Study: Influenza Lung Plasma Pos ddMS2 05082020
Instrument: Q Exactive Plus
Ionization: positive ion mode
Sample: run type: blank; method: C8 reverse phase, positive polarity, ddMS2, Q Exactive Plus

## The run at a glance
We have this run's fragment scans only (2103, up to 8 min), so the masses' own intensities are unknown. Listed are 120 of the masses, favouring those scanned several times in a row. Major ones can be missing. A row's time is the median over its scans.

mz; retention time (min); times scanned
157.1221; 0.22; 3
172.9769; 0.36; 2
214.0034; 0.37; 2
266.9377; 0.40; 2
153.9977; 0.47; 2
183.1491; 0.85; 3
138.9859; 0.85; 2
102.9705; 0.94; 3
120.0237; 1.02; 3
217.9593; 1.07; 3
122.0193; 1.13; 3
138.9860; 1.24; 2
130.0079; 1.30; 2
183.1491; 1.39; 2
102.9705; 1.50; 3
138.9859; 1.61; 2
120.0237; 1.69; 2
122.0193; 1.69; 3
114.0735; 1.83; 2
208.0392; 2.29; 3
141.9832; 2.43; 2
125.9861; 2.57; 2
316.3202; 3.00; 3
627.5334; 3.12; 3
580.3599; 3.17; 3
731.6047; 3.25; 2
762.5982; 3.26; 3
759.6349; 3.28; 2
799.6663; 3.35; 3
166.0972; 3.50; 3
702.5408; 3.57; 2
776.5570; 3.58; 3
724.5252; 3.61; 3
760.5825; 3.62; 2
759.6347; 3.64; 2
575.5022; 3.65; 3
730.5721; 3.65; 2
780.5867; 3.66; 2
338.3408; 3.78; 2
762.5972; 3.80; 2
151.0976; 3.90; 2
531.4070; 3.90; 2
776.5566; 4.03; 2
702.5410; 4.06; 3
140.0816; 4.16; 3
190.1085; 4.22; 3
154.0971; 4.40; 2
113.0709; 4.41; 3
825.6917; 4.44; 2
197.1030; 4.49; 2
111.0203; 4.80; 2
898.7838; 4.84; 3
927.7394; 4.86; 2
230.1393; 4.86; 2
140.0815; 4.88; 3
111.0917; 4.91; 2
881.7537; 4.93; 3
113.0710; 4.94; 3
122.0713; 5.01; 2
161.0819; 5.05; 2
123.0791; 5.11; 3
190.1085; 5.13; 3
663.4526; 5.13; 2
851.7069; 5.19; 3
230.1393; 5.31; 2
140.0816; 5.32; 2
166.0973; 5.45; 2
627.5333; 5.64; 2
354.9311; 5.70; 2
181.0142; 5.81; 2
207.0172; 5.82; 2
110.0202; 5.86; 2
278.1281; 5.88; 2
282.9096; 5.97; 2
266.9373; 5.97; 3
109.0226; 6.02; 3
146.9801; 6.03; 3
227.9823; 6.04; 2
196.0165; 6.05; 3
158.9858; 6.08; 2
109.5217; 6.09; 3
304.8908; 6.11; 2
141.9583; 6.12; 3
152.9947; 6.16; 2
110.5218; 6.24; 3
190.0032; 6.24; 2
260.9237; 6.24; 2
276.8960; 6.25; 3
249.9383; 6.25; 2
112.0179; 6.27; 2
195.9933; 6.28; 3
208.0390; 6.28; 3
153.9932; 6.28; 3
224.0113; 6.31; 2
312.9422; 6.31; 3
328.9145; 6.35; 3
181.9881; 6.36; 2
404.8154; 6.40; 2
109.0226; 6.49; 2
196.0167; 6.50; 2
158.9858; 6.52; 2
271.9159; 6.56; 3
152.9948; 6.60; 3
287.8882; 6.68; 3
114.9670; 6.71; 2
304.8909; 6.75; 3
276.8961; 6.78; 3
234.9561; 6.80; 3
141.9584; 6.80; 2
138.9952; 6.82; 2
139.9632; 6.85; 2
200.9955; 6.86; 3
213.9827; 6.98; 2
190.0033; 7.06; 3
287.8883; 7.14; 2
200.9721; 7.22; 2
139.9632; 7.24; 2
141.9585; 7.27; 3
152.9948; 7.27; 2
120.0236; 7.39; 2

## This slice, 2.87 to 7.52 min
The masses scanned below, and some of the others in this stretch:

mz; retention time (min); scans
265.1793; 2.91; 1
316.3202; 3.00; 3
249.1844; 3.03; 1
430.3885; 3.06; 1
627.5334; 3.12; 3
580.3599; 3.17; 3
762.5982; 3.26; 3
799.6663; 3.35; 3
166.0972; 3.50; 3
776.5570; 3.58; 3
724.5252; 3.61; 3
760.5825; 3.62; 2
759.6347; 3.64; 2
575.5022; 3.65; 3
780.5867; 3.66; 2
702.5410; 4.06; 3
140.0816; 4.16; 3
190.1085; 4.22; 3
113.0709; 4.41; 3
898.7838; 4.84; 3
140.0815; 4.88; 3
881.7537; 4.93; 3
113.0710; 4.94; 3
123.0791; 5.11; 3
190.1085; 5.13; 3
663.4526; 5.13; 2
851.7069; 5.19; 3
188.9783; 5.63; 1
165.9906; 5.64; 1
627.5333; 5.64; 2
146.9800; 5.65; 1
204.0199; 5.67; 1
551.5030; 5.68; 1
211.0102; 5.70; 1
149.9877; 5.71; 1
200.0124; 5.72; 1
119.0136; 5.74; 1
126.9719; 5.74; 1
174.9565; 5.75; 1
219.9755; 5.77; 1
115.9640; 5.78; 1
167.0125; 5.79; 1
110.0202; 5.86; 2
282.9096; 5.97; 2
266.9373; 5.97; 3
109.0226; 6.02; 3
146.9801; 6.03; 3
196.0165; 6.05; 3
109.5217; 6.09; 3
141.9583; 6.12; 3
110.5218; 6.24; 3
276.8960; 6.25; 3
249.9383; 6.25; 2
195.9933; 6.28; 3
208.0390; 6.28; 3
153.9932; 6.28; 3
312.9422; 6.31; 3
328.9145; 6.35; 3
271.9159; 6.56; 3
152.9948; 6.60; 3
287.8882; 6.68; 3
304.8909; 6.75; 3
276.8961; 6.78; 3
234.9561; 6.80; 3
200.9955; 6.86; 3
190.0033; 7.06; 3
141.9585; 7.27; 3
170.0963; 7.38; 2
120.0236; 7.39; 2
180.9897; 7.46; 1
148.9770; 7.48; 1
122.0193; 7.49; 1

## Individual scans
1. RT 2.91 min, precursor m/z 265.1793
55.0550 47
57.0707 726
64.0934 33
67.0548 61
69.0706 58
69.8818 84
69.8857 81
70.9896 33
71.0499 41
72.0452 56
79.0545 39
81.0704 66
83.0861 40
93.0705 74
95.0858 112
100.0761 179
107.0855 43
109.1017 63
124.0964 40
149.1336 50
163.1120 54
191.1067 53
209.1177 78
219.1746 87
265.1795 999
Ion formula C16H25O3+; adduct and structure open. (p = 0.98).
Chance of each structure for C16H24O3 [M+H]+:
  2-(3,5-ditert-butyl-4-hydroxyphenyl)acetic acid, CC(C)(C)c1cc(CC(=O)O)cc(C(C)(C)C)c1O: 0.14
  none of these: 0.86
Peaks:
  265.1795 C16H25O3+ precursor
  219.1746 C15H23O+ loss of CH2O2
  209.1177 C12H17O3+ loss of C4H8
  191.1067 C12H15O2+ loss of C4H10O
  163.1120 C11H15O+
  149.1336 C11H17+
  109.1017 C8H13+
  107.0855 C8H11+
  95.0858 C7H11+
  93.0705 C7H9+
  83.0861 C6H11+
  81.0704 C6H9+
  79.0545 C6H7+
  71.0499 C4H7O+
  69.0706 C5H9+
  67.0548 C5H7+
  57.0707 C4H9+
  55.0550 C4H7+

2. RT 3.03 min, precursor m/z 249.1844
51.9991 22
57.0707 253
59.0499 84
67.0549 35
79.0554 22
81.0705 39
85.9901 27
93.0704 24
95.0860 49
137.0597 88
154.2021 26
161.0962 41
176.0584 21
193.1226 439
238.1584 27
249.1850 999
Ion formula C16H25O2+; adduct and structure open. (p = 1.00).
Peaks:
  249.1850 C16H25O2+ precursor
  193.1226 C12H17O2+ loss of C4H8
  161.0962 C11H13O+ loss of C5H12O
  137.0597 C8H9O2+
  95.0860 C7H11+
  93.0704 C7H9+
  81.0705 C6H9+
  79.0554 C6H7+
  67.0549 C5H7+
  59.0499 C3H7O+
  57.0707 C4H9+

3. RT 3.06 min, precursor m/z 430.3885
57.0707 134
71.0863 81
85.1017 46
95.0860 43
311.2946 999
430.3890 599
Ion formula C25H52NO4+; adduct and structure open. (p = 0.93). Likely class: Fatty Acyls.
Peaks:
  430.3890 C25H52NO4+ precursor
  311.2946 C20H39O2+
  95.0860 C7H11+
  85.1017 C6H13+
  71.0863 C5H11+
  57.0707 C4H9+

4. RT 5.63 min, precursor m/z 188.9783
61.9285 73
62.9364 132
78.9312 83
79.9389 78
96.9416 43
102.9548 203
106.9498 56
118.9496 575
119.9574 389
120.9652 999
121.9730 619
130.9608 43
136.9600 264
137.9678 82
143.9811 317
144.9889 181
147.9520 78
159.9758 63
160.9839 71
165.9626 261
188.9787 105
Likely inorganic or metal-containing ion. (p = 0.80)

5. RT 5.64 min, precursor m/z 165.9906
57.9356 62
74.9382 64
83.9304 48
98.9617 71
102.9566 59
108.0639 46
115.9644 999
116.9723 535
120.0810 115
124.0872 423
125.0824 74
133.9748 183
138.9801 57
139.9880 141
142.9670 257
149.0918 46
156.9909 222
Likely inorganic or metal-containing ion. (p = 0.80)

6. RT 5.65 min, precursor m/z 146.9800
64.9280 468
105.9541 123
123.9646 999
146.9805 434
Likely inorganic or metal-containing ion. (p = 0.80)

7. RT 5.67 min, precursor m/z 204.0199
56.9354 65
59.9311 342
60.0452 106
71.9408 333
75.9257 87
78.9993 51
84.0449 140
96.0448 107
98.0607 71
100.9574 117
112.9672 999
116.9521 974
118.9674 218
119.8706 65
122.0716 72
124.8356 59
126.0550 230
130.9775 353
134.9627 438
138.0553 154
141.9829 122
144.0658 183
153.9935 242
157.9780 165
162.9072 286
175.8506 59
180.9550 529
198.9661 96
Likely inorganic or metal-containing ion. (p = 0.80)

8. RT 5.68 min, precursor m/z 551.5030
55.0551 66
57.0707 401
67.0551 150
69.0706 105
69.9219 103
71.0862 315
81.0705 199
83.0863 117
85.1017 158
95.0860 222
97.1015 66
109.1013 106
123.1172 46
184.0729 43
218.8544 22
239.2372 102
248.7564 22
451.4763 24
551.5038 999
Best ion formula, uncertain: C35H67O4+.
Peaks:
  551.5038 C35H67O4+ precursor
  239.2372 C16H31O+
  123.1172 C9H15+
  109.1013 C8H13+
  97.1015 C7H13+
  95.0860 C7H11+
  85.1017 C6H13+
  83.0863 C6H11+
  81.0705 C6H9+
  71.0862 C5H11+
  69.0706 C5H9+
  67.0551 C5H7+
  57.0707 C4H9+
  55.0551 C4H7+

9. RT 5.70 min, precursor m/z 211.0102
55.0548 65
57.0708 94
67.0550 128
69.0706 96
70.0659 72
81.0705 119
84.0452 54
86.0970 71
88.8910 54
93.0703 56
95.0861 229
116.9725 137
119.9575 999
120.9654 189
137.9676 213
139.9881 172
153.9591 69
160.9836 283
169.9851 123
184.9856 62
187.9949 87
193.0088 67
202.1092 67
Likely inorganic or metal-containing ion. (p = 0.80)

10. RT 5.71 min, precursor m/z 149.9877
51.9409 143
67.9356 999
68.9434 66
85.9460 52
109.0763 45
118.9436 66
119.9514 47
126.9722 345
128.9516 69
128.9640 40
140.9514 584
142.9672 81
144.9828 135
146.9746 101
Likely inorganic or metal-containing ion. (p = 0.80)

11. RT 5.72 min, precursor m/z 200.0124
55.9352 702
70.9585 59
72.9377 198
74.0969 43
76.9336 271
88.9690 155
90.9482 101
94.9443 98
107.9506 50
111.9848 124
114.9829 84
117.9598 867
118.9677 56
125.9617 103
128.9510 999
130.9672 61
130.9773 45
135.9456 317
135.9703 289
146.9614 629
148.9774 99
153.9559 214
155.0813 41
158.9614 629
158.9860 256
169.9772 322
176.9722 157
Likely inorganic or metal-containing ion. (p = 0.80)

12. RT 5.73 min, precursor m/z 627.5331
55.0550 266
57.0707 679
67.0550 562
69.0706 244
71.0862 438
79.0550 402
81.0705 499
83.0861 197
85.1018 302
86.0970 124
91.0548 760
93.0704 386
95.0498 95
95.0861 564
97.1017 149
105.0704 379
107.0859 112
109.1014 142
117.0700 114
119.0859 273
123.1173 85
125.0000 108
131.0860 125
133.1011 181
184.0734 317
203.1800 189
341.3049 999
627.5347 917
Low-mass fragments fit 131.0860 C10H11+, 123.1173 C9H15+, 119.0859 C9H11+, 117.0700 C9H9+, 109.1014 C8H13+, 107.0859 C8H11+, 105.0704 C8H9+, 97.1017 C7H13+, 95.0861 C7H11+, 95.0498 C6H7O+, 93.0704 C7H9+, 91.0548 C7H7+, 86.0970 C5H12N+, 85.1018 C6H13+, 83.0861 C6H11+, 81.0705 C6H9+, 79.0550 C6H7+, 71.0862 C5H11+, 69.0706 C5H9+, 67.0550 C5H7+.

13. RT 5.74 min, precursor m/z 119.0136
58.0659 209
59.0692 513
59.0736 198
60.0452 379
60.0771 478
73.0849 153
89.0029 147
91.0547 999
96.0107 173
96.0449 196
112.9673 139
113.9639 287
Losses from the precursor: CH2O to 89.0029.

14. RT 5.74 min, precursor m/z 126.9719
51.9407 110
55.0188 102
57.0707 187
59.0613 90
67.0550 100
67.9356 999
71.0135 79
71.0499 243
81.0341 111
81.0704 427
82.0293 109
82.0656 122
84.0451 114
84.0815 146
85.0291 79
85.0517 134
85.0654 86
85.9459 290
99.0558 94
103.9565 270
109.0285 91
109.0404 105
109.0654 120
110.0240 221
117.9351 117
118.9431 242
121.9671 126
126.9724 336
Reads as chromium adduct ion (CrC2H5NO2+). (p = 0.88)

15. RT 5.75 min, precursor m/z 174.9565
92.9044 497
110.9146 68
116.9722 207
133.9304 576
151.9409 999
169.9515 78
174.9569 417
Likely inorganic or metal-containing ion. (p = 0.80)

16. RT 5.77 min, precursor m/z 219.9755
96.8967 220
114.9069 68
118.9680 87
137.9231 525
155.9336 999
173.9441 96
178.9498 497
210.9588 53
Likely inorganic or metal-containing ion. (p = 0.80)

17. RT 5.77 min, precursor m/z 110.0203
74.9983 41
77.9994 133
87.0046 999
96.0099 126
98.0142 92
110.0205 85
Likely inorganic or metal-containing ion. This scan alone may not settle the call. (p = 0.90)

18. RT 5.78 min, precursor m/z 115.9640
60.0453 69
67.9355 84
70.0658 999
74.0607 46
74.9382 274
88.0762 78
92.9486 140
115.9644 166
Reads as nickel adduct ion (NiC2H4NO+). This scan alone may not settle the call. (p = 0.81)

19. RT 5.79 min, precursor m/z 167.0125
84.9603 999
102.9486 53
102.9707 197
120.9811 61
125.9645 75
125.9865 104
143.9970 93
Likely inorganic or metal-containing ion. (p = 0.80)

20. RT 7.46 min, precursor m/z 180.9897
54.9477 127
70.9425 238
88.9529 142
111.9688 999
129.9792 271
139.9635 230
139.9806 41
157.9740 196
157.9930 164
Likely inorganic or metal-containing ion. (p = 0.80)

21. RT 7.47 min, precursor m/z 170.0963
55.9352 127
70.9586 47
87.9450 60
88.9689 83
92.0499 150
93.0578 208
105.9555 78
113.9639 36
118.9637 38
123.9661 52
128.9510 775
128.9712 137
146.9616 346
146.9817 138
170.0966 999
Ion formula C12H12N+; adduct and structure open. Much of the strong signal is not assigned to this ion.

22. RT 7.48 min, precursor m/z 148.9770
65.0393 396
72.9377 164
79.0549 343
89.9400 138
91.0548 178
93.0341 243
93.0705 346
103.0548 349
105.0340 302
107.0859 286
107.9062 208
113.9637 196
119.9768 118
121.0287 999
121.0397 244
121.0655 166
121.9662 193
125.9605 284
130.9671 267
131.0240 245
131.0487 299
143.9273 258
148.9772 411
Losses from the precursor: H2O to 130.9671, HCN to 121.9662.

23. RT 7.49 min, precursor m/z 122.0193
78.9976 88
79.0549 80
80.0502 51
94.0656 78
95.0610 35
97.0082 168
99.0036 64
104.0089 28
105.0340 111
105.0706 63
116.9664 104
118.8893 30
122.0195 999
Losses from the precursor: H2O to 104.0089.

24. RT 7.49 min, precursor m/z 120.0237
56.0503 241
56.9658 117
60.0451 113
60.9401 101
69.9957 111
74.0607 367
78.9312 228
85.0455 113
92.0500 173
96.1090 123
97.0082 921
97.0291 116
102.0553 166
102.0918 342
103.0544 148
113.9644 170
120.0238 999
Low-mass fragments fit 60.0451 C2H6NO+.

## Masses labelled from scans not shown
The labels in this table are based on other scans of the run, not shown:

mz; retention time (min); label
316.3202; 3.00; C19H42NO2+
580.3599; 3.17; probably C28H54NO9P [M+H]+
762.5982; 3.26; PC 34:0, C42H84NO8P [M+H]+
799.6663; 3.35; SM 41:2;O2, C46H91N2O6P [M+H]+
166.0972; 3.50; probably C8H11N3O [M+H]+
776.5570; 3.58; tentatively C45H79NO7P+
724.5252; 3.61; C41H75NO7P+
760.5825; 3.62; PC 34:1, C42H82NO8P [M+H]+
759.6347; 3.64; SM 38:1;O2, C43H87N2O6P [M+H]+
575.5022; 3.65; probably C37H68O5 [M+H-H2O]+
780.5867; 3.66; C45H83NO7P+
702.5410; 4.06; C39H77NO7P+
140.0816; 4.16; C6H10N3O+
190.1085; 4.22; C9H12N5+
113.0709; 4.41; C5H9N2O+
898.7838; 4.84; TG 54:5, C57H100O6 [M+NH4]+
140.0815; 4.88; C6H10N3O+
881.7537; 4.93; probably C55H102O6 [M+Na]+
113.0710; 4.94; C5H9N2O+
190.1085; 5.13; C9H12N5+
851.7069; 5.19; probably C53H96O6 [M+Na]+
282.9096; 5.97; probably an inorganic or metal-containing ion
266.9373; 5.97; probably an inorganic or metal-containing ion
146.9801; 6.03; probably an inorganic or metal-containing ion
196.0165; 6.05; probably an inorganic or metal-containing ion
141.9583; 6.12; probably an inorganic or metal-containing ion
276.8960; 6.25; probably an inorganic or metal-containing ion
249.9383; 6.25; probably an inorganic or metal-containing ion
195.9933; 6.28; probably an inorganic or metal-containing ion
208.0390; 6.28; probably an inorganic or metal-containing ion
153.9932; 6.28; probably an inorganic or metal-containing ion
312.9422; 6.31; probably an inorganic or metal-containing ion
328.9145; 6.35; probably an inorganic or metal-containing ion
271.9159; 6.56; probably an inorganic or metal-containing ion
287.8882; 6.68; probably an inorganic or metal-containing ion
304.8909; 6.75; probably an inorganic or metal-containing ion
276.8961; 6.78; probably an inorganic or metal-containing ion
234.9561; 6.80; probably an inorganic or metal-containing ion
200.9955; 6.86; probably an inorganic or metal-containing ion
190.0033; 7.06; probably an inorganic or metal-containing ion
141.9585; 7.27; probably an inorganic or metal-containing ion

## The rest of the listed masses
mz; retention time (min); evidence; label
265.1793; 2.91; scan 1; C16H25O3+
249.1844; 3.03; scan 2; C16H25O2+
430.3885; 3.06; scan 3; C25H52NO4+
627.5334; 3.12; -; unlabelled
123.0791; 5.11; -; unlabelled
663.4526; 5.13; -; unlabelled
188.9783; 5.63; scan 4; probably an inorganic or metal-containing ion
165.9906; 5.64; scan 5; probably an inorganic or metal-containing ion
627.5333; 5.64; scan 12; unlabelled
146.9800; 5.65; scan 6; probably an inorganic or metal-containing ion
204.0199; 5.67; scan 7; probably an inorganic or metal-containing ion
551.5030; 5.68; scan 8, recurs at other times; tentatively C35H67O4+ (perhaps background, or a peak's tail)
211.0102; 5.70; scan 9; probably an inorganic or metal-containing ion
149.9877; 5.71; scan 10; probably an inorganic or metal-containing ion
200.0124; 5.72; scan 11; probably an inorganic or metal-containing ion
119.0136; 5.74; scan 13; unlabelled
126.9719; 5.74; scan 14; probably a chromium adduct ion
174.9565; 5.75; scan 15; probably an inorganic or metal-containing ion
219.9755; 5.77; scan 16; probably an inorganic or metal-containing ion
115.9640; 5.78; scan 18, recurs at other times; probably a nickel adduct ion (perhaps background, or a peak's tail)
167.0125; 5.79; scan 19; probably an inorganic or metal-containing ion
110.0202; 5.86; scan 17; probably an inorganic or metal-containing ion
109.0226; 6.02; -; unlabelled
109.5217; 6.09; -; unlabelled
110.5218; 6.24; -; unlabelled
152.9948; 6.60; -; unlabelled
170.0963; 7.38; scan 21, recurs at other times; probably C12H12N+ (the spectrum may be mixed) (perhaps background, or a peak's tail)
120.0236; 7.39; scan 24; unlabelled
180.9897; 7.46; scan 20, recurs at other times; probably an inorganic or metal-containing ion (perhaps background, or a peak's tail)
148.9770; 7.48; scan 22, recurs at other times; unlabelled (perhaps background, or a peak's tail)
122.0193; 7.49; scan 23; unlabelled